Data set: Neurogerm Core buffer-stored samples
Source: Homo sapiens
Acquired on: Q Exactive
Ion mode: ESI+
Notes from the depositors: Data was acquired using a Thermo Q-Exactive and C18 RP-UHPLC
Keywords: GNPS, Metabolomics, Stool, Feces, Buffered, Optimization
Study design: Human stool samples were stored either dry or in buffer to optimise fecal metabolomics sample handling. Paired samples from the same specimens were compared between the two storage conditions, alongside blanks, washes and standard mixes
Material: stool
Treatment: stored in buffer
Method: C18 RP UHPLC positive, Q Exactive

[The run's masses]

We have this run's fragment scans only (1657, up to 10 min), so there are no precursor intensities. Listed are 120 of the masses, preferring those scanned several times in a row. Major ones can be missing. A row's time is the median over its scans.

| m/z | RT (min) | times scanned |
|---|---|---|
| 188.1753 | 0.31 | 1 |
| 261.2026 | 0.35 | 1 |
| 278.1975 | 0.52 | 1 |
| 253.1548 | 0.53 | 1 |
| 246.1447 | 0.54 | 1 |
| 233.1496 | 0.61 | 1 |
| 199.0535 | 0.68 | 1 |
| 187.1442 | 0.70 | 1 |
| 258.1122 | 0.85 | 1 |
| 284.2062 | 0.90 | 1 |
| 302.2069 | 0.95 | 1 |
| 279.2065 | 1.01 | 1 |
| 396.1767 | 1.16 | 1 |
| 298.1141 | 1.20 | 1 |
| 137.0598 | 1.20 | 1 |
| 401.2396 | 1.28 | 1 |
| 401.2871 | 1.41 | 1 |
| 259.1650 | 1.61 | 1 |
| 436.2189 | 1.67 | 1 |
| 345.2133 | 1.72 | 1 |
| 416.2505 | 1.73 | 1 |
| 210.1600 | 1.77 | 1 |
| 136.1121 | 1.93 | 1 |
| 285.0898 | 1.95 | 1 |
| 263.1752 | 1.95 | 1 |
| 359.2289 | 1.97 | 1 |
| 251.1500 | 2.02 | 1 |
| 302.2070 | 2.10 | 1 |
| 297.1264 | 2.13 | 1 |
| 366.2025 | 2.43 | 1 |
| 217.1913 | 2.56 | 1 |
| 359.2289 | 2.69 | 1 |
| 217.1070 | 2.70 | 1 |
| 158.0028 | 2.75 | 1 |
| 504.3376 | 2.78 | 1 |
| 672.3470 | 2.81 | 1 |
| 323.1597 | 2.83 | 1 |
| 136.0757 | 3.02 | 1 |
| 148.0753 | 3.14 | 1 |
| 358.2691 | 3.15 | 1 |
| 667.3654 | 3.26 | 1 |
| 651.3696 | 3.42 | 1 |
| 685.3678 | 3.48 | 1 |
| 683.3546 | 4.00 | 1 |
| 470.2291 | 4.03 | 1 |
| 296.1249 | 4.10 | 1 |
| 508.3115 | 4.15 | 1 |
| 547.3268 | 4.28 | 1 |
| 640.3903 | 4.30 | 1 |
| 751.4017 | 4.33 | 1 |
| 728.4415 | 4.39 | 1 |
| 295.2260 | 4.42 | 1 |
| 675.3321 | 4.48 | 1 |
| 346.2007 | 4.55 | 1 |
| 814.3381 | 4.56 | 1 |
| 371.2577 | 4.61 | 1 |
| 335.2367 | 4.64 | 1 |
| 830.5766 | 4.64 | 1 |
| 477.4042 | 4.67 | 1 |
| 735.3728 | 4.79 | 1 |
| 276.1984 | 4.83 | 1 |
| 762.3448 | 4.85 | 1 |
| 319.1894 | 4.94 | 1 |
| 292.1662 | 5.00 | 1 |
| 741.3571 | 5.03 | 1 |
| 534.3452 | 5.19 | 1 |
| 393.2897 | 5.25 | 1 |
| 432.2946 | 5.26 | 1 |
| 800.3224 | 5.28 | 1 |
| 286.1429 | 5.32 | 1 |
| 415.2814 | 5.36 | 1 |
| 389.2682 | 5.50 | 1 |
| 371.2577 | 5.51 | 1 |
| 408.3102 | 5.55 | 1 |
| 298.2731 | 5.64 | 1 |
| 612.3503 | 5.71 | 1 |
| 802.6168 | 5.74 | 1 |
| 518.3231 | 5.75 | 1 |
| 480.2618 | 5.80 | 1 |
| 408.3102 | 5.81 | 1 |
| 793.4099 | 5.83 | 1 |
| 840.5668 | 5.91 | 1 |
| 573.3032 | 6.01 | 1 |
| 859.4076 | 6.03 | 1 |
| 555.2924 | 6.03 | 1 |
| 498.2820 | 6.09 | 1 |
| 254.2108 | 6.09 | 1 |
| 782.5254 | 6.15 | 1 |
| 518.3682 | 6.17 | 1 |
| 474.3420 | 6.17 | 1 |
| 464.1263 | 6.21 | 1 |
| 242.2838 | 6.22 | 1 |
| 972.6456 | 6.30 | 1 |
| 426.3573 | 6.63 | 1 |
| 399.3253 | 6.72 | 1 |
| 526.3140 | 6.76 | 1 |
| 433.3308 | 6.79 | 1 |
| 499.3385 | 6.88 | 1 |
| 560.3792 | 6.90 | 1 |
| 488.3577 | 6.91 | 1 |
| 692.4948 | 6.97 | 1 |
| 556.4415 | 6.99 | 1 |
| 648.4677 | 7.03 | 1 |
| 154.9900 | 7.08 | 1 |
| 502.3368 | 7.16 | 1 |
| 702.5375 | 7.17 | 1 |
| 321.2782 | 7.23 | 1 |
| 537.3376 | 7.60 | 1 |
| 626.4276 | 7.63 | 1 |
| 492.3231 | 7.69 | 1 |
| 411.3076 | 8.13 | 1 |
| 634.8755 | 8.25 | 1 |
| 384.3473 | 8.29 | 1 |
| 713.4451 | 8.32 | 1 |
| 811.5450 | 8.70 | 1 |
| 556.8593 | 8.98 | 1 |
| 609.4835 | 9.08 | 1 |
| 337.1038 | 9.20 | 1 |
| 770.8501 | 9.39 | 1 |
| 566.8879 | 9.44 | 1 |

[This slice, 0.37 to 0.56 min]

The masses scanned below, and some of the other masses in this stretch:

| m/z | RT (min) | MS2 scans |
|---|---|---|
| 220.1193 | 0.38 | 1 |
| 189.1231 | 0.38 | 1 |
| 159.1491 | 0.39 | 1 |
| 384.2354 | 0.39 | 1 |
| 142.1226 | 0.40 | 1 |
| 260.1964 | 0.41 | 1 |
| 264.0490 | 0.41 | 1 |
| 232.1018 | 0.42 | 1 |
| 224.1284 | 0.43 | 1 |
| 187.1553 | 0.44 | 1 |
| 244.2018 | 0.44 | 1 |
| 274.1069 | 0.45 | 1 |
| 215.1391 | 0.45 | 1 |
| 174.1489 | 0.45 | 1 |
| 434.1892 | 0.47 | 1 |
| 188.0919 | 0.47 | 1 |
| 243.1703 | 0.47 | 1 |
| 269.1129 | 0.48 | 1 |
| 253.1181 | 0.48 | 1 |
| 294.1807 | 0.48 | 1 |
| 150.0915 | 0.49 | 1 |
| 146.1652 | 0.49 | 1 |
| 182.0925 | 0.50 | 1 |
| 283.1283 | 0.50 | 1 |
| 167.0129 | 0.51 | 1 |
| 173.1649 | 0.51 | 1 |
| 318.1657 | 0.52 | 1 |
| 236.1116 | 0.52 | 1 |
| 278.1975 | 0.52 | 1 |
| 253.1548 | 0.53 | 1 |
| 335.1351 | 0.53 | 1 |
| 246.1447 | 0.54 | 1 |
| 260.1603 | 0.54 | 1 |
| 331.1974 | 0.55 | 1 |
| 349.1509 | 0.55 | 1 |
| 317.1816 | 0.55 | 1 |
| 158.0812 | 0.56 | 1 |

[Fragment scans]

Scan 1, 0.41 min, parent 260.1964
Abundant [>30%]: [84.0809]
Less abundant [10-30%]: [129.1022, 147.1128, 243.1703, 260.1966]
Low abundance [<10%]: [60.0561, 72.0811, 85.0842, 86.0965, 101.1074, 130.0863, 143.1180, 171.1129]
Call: C12H25N3O3, seen as [M+H]+. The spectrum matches H-Lys-Leu-OH, CC(C)CC(NC(=O)C(N)CCCCN)C(=O)O (MSI level 2). The spectrum does not separate it from Lysyl-Isoleucine (CCC(C)C(NC(=O)C(N)CCCCN)C(=O)O).
Fragment ions: 260.1966 precursor | 243.1703 C12H23N2O3+ loss of NH3 | 147.1128 C6H15N2O2+ | 130.0863 C6H12NO2+ | 129.1022 C6H13N2O+ | 101.1074 C5H13N2+ | 86.0965 C5H12N+ | 84.0809 C5H10N+

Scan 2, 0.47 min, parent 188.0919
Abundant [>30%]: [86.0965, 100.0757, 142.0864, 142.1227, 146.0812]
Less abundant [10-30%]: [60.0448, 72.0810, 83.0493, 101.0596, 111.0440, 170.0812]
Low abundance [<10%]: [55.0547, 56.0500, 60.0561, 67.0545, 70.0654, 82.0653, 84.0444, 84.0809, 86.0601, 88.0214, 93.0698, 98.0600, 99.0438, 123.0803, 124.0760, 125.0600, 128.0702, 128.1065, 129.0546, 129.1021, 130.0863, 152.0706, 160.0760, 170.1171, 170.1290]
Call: Likely formula C8H13NO4 ([M+H]+, ion C8H14NO4+).
Possible structures for C8H13NO4 [M+H]+ (probability): 5-(acetamidomethyl)oxolane-2-carboxylic acid, CC(=O)NCC1CCC(C(=O)O)O1, p=0.08 | 6-acetamido-2-oxohexanoic acid, CC(=O)NCCCCC(=O)C(=O)O, p=0.04 | not listed, p=0.88
Fragment ions: 170.0812 C8H12NO3+ loss of H2O | 152.0706 C8H10NO2+ loss of 2 H2O | 146.0812 C6H12NO3+ loss of C2H2O | 142.0864 C7H12NO2+ loss of CH2O2 | 130.0863 C6H12NO2+ loss of C2H2O2 | 129.0546 C6H9O3+ loss of C2H5NO | 128.0702 C6H10NO2+ loss of C2H4O2 | 124.0760 C7H10NO+ loss of CH2O2 + H2O | 111.0440 C6H7O2+ loss of C2H7NO2 | 101.0596 C5H9O2+ loss of C3H5NO2 | 100.0757 C5H10NO+ loss of C3H4O3 | 99.0438 C5H7O2+ loss of C3H7NO2 | 98.0600 C5H8NO+ loss of C3H6O3 | 86.0965 C5H12N+ | 86.0601 C4H8NO+ | 84.0809 C5H10N+ | 84.0444 C4H6NO+ | 83.0493 C5H7O+ | 82.0653 C5H8N+ | 72.0810 C4H10N+ | 70.0654 C4H8N+ | 67.0545 C5H7+ | 60.0448 C2H6NO+ | 56.0500 C3H6N+ | 55.0547 C4H7+

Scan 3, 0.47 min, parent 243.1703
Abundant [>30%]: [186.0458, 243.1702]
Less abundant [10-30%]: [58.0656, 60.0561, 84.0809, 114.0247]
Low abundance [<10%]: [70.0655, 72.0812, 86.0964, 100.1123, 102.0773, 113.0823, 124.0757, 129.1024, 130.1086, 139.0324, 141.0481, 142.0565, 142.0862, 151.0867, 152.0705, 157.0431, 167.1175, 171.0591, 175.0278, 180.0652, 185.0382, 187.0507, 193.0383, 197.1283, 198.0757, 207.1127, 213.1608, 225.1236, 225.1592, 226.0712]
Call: Appears at about the same time as scan 1, and together they fit one molecule, C12H25N3O3, as [M+H]+ there and [M+H-NH3]+ here. The ion is then C12H23N2O3+.

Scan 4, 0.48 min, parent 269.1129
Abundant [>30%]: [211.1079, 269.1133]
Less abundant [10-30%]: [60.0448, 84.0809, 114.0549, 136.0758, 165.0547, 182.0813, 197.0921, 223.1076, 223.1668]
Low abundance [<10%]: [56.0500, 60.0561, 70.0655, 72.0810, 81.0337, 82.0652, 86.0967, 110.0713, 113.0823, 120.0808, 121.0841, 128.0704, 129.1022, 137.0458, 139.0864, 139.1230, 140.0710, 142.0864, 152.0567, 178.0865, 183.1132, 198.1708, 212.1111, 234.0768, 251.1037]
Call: Tentatively Ser-Tyr, NC(CO)C(=O)NC(Cc1ccc(O)cc1)C(=O)O or a related isomer (C12H16N2O5, [M+H]+). Likely class: Carboxylic acids and derivatives. A better scan would help confirm this.
Fragment ions: 269.1133 precursor | 223.1076 C11H15N2O3+ loss of CH2O2 | 211.1079 C10H15N2O3+ loss of C2H2O2 | 197.0921 C9H13N2O3+ loss of C3H4O2 | 183.1132 C9H15N2O2+ loss of C3H2O3 | 182.0813 C9H12NO3+ loss of C3H5NO2 | 165.0547 C9H9O3+ | 142.0864 C7H12NO2+ | 136.0758 C8H10NO+ | 120.0808 C8H10N+ | 114.0549 C5H8NO2+ | 84.0809 C5H10N+ | 82.0652 C5H8N+ | 70.0655 C4H8N+ | 60.0448 C2H6NO+ | 56.0500 C3H6N+

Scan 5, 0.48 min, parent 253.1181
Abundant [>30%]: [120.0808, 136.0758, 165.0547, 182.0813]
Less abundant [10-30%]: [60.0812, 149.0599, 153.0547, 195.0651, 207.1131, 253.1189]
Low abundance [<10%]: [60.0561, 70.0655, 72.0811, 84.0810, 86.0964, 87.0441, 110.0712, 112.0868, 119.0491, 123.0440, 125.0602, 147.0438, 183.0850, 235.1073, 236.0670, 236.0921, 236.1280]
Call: Tentatively CC(N)C(=O)NC(Cc1ccc(O)cc1)C(=O)O or a related isomer (C12H16N2O4, [M+H]+).
Possible structures for C12H16N2O4 [M+H]+ (probability): CC(N)C(=O)NC(Cc1ccc(O)cc1)C(=O)O, p=0.41 | CNCC(=O)NC(Cc1ccc(O)cc1)C(=O)O, p=0.06 | H-Beta-Ala-Tyr-OH, NCCC(=O)NC(Cc1ccc(O)cc1)C(=O)O, p=0.05 | not listed, p=0.48
Fragment ions: 253.1189 precursor | 207.1131 C11H15N2O2+ loss of CH2O2 | 195.0651 C10H11O4+ loss of C2H6N2 | 182.0813 C9H12NO3+ loss of C3H5NO | 165.0547 C9H9O3+ loss of C3H8N2O | 153.0547 C8H9O3+ | 149.0599 C9H9O2+ | 147.0438 C9H7O2+ | 136.0758 C8H10NO+ | 123.0440 C7H7O2+ | 120.0808 C8H10N+ | 84.0810 C5H10N+ | 72.0811 C4H10N+ | 70.0655 C4H8N+ | 60.0812 C3H10N+

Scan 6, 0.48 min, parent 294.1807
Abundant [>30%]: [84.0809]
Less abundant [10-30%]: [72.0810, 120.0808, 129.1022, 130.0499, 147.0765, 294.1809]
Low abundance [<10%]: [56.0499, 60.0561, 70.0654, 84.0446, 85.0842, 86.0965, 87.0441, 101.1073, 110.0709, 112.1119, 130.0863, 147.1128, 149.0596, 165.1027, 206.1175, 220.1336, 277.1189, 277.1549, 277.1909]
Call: Likely formula C15H23N3O3 ([M+H]+, ion C15H24N3O3+). Likely class: Carboxylic acids and derivatives.
Possible structures for C15H23N3O3 [M+H]+ (probability): Lysylphenylalanine, NCCCCC(N)C(=O)NC(Cc1ccccc1)C(=O)O, p=0.47 | phenylalanyllysine, NCCCCC(NC(=O)C(N)Cc1ccccc1)C(=O)O, p=0.11 | not listed, p=0.42
Fragment ions: 294.1809 precursor | 277.1549 C15H21N2O3+ loss of NH3 | 206.1175 C12H16NO2+ loss of C3H8N2O | 147.1128 C6H15N2O2+ | 147.0765 C5H11N2O3+ | 130.0863 C6H12NO2+ | 130.0499 C5H8NO3+ | 129.1022 C6H13N2O+ | 120.0808 C8H10N+ | 101.1073 C5H13N2+ | 87.0441 C4H7O2+ | 86.0965 C5H12N+ | 84.0809 C5H10N+ | 72.0810 C4H10N+

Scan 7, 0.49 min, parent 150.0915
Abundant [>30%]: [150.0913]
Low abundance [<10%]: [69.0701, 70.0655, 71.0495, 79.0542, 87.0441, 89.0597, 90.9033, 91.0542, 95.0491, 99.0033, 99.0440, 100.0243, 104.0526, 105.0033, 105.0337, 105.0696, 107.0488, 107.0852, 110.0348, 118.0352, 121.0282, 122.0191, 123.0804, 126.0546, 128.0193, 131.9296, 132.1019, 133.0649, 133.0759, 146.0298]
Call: Best ion formula, uncertain: C9H12NO+.

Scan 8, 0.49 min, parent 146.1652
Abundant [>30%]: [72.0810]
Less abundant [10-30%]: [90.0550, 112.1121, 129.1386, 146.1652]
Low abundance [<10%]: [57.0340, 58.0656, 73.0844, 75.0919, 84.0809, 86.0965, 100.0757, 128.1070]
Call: [M+H]+ of spermidine (C7H19N3); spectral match. NCCCCNCCCN.
Fragment ions: 146.1652 precursor | 129.1386 C7H17N2+ loss of NH3 | 75.0919 C3H11N2+ loss of C4H9N | 72.0810 C4H10N+ from *CCCCN | 58.0656 C3H8N+ loss of C4H12N2

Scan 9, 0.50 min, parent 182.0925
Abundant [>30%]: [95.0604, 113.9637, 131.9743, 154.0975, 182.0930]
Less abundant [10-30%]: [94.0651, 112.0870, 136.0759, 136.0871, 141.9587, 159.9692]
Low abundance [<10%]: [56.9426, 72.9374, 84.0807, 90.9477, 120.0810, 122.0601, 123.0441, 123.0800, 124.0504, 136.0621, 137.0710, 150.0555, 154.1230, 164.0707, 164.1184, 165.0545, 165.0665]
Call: Best ion formula, uncertain: C8H12N3O2+. Another ion of the same compound would help confirm this.

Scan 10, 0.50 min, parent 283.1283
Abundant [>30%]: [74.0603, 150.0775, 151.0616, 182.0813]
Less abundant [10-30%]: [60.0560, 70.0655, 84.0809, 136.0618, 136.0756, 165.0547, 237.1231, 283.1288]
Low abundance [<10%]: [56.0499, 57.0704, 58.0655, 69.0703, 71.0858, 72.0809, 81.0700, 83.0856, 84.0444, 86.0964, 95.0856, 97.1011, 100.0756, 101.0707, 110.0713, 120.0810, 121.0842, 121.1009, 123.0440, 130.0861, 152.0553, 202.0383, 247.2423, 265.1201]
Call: Tentatively Thr-Tyr, CC(O)C(N)C(=O)NC(Cc1ccc(O)cc1)C(=O)O or a related isomer (C13H18N2O5, [M+H]+). Likely class: Carboxylic acids and derivatives.
Fragment ions: 283.1288 precursor | 237.1231 C12H17N2O3+ loss of CH2O2 | 182.0813 C9H12NO3+ | 165.0547 C9H9O3+ | 152.0553 C4H10NO5+ | 136.0756 C8H10NO+ | 120.0810 C8H10N+ | 95.0856 C7H11+ | 86.0964 C5H12N+ | 84.0809 C5H10N+ | 84.0444 C4H6NO+ | 74.0603 C3H8NO+ | 72.0809 C4H10N+ | 70.0655 C4H8N+ | 69.0703 C5H9+ | 58.0655 C3H8N+ | 56.0499 C3H6N+

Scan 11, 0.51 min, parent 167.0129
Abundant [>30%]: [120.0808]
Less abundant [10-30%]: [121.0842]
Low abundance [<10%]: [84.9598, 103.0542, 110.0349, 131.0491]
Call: Likely calcium adduct ion: CaC5H7N2O2+. A better scan would help confirm this.

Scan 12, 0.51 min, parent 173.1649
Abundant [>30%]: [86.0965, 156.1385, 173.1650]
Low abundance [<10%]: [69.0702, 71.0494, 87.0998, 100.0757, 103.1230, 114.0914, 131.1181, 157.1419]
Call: Likely formula C9H20N2O ([M+H]+, ion C9H21N2O+). Likely class: Carboximidic acids and derivatives.
Possible structures for C9H20N2O [M+H]+ (probability): N-(5-aminopentyl)butanamide, CCCC(=O)NCCCCCN (in silico), p=0.11 | N-(5-aminopentyl)-2-methylpropanamide, CC(C)C(=O)NCCCCCN, p=0.05 | not listed, p=0.84
Fragment ions: 173.1650 precursor | 156.1385 C9H18NO+ loss of NH3 | 114.0914 C6H12NO+ loss of C3H9N | 103.1230 C5H15N2+ loss of C4H6O | 100.0757 C5H10NO+ loss of C4H11N | 86.0965 C5H12N+ loss of C4H9NO | 71.0494 C4H7O+

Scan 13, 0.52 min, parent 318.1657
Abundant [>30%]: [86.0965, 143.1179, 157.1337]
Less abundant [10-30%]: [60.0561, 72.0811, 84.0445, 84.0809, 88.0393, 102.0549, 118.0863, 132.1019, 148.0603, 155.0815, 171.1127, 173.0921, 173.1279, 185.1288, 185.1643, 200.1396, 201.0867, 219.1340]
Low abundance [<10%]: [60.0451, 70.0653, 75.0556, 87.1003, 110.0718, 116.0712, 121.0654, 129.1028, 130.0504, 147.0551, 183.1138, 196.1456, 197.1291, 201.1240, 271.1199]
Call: Likely formula C13H23N3O6 ([M+H]+, ion C13H24N3O6+).
Fragment ions: 219.1340 C9H19N2O4+ loss of C4H5NO2 | 201.1240 C9H17N2O3+ | 201.0867 C8H13N2O4+ | 200.1396 C9H18N3O2+ | 197.1291 C10H17N2O2+ | 185.1643 C10H21N2O+ | 185.1288 C9H17N2O2+ | 183.1138 C9H15N2O2+ | 173.1279 C8H17N2O2+ | 173.0921 C7H13N2O3+ | 171.1127 C8H15N2O2+ | 157.1337 C8H17N2O+ | 155.0815 C7H11N2O2+ | 148.0603 C5H10NO4+ | 147.0551 C8H7N2O+ | 143.1179 C7H15N2O+ | 132.1019 C6H14NO2+ | 130.0504 C5H8NO3+ | 129.1028 C6H13N2O+ | 121.0654 C8H9O+ | 118.0863 C5H12NO2+ | 116.0712 C5H10NO2+ | 110.0718 C5H8N3+ | 102.0549 C4H8NO2+ | 88.0393 C3H6NO2+ | 86.0965 C5H12N+ | 84.0809 C5H10N+ | 84.0445 C4H6NO+ | 75.0556 C2H7N2O+ | 72.0811 C4H10N+ | 70.0653 C4H8N+ | 60.0451 C2H6NO+

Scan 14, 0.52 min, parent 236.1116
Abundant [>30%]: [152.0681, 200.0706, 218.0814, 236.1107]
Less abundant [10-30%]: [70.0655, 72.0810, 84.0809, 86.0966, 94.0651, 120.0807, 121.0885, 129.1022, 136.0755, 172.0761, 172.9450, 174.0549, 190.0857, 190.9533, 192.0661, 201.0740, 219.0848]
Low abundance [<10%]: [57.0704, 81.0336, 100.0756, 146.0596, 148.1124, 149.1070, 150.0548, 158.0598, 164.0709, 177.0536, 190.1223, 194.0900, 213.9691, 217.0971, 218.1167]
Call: Small ions: 136.0755 C8H10NO+, 129.1022 C6H13N2O+, 120.0807 C8H10N+, 94.0651 C6H8N+, 86.0966 C5H12N+, 84.0809 C5H10N+, 81.0336 C5H5O+, 72.0810 C4H10N+, 70.0655 C4H8N+. Possible markers: 120.0807 (phenylalanine immonium), 86.0966 (leucine or isoleucine immonium), 84.0809 (lysine or pipecolate immonium). No formula scored well. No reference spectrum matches.

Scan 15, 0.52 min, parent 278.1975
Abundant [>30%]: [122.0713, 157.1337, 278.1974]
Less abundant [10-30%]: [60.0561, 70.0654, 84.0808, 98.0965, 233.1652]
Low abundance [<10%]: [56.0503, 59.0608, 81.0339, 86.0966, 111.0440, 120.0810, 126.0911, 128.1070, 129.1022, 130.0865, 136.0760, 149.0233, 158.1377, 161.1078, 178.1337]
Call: Small ions: 157.1337 C8H17N2O+, 122.0713 C6H8N3+, 98.0965 C6H12N+, 84.0808 C5H10N+, 70.0654 C4H8N+, 59.0608 C2H7N2+. Possible markers: 70.0654 (proline immonium). Ranked ion formulas (unconfirmed): C14H24N5O+ 0.28. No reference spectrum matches.

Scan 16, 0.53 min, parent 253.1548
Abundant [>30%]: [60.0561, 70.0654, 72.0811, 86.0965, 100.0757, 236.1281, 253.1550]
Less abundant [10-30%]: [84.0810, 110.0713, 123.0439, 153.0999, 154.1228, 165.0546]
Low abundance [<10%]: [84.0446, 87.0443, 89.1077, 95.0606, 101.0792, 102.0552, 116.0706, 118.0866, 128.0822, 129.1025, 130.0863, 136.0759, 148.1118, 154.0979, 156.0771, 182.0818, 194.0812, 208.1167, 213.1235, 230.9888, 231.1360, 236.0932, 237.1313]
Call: Tentatively N-(4-aminobutyl)-3-(3,4-dihydroxyphenyl)propanimidic acid, NCCCCNC(=O)CCc1ccc(O)c(O)c1 (C13H20N2O3, [M+H]+). A better scan would help confirm this.
Possible structures for C13H20N2O3 [M+H]+ (probability): N-(4-aminobutyl)-3-(3,4-dihydroxyphenyl)propanimidic acid, NCCCCNC(=O)CCc1ccc(O)c(O)c1, p=0.55 | not listed, p=0.45
Fragment ions: 253.1550 precursor | 236.1281 C13H18NO3+ loss of NH3 | 213.1235 C10H17N2O3+ loss of C3H4 | 194.0812 C10H12NO3+ loss of C3H9N | 165.0546 C9H9O3+ loss of C4H12N2 | 154.1228 C9H16NO+ loss of C4H5NO2 | 148.1118 C10H14N+ | 136.0759 C8H10NO+ | 130.0863 C6H12NO2+ | 129.1025 C6H13N2O+ | 123.0439 C7H7O2+ | 118.0866 C5H12NO2+ | 116.0706 C5H10NO2+ | 102.0552 C4H8NO2+ | 100.0757 C5H10NO+ | 95.0606 C5H7N2+ | 89.1077 C4H13N2+ | 87.0443 C4H7O2+ | 86.0965 C5H12N+ | 84.0810 C5H10N+ | 84.0446 C4H6NO+ | 72.0811 C4H10N+ | 70.0654 C4H8N+

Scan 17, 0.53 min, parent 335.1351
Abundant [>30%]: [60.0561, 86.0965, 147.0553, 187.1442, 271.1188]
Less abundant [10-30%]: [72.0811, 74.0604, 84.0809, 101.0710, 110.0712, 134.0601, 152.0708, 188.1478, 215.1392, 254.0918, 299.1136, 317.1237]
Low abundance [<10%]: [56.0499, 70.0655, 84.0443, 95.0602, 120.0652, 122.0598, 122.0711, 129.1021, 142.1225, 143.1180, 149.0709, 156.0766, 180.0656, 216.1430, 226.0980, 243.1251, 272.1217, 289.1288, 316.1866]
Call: Best ion formula, uncertain: C15H19N4O5+.
Fragment ions: 317.1237 C15H17N4O4+ loss of H2O | 299.1136 C15H15N4O3+ loss of 2 H2O | 289.1288 C14H17N4O3+ loss of CH2O2 | 271.1188 C14H15N4O2+ loss of CH2O2 + H2O | 254.0918 C14H12N3O2+ | 243.1251 C13H15N4O+ loss of C2H4O4 | 226.0980 C13H12N3O+ | 180.0656 C9H10NO3+ | 156.0766 C6H10N3O2+ | 152.0708 C8H10NO2+ | 149.0709 C8H9N2O+ | 147.0553 C8H7N2O+ | 143.1180 C7H15N2O+ | 134.0601 C8H8NO+ | 129.1021 C6H13N2O+ | 122.0711 C6H8N3+ | 122.0598 C7H8NO+ | 110.0712 C5H8N3+ | 101.0710 C4H9N2O+ | 95.0602 C5H7N2+ | 86.0965 C5H12N+ | 84.0809 C5H10N+ | 84.0443 C4H6NO+ | 74.0604 C3H8NO+ | 72.0811 C4H10N+ | 70.0655 C4H8N+ | 56.0499 C3H6N+

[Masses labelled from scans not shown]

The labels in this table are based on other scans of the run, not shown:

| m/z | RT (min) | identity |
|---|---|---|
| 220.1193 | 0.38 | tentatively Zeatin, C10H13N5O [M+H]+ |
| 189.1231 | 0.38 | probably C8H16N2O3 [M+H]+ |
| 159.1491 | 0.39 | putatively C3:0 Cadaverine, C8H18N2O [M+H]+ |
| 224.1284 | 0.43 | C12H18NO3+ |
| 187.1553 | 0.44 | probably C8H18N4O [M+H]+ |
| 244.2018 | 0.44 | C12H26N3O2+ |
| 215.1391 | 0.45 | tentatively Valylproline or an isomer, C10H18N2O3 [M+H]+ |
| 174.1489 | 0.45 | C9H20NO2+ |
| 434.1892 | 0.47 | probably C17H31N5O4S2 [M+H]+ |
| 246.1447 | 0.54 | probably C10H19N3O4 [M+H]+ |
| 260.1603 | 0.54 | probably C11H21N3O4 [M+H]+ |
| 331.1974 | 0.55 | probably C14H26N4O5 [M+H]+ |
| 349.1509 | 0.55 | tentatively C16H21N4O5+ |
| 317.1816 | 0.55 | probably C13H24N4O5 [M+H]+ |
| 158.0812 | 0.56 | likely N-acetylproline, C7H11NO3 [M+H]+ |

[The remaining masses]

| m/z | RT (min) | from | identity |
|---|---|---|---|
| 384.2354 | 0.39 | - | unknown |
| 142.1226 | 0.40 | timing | probably [M+H-NH3]+ of the molecule that gives 159.1491 (putatively C3:0 Cadaverine) |
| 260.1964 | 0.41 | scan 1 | putatively H-Lys-Leu-OH or an isomer, C12H25N3O3 [M+H]+ |
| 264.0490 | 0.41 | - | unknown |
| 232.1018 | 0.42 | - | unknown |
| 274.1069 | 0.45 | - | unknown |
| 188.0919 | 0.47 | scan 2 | probably C8H13NO4 [M+H]+ |
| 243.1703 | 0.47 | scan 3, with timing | probably [M+H-NH3]+ of the molecule that gives 260.1964 (putatively H-Lys-Leu-OH or an isomer) |
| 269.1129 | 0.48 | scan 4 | tentatively Ser-Tyr or an isomer, C12H16N2O5 [M+H]+ |
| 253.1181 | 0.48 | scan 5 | tentatively CC(N)C(=O)NC(Cc1ccc(O)cc1)C(=O)O or an isomer, C12H16N2O4 [M+H]+ |
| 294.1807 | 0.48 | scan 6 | probably C15H23N3O3 [M+H]+ |
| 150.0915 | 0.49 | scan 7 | tentatively C9H12NO+ |
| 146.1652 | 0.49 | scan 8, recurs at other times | putatively spermidine, C7H19N3 [M+H]+ (perhaps background, or a peak's tail) |
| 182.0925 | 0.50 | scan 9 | tentatively C8H12N3O2+ |
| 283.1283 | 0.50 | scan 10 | tentatively Thr-Tyr or an isomer, C13H18N2O5 [M+H]+ |
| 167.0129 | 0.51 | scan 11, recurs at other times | probably a calcium adduct ion (perhaps background, or a peak's tail) |
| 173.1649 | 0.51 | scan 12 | probably C9H20N2O [M+H]+ |
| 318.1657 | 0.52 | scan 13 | probably C13H23N3O6 [M+H]+ |
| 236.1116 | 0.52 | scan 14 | unknown |
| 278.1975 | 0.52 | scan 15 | unknown |
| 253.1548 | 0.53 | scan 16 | tentatively N-(4-aminobutyl)-3-(3,4-dihydroxyphenyl)propanimidic acid, C13H20N2O3 [M+H]+ |
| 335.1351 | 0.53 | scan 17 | tentatively C15H19N4O5+ |

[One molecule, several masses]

- At 0.39 min, 2 masses probably come from one molecule, putatively C3:0 Cadaverine (C8H18N2O): 159.1491 [M+H]+ and 142.1226 [M+H-NH3]+.
- At 0.41 min, 2 masses probably come from one molecule, putatively H-Lys-Leu-OH or an isomer (C12H25N3O3): 260.1964 [M+H]+ and 243.1703 [M+H-NH3]+.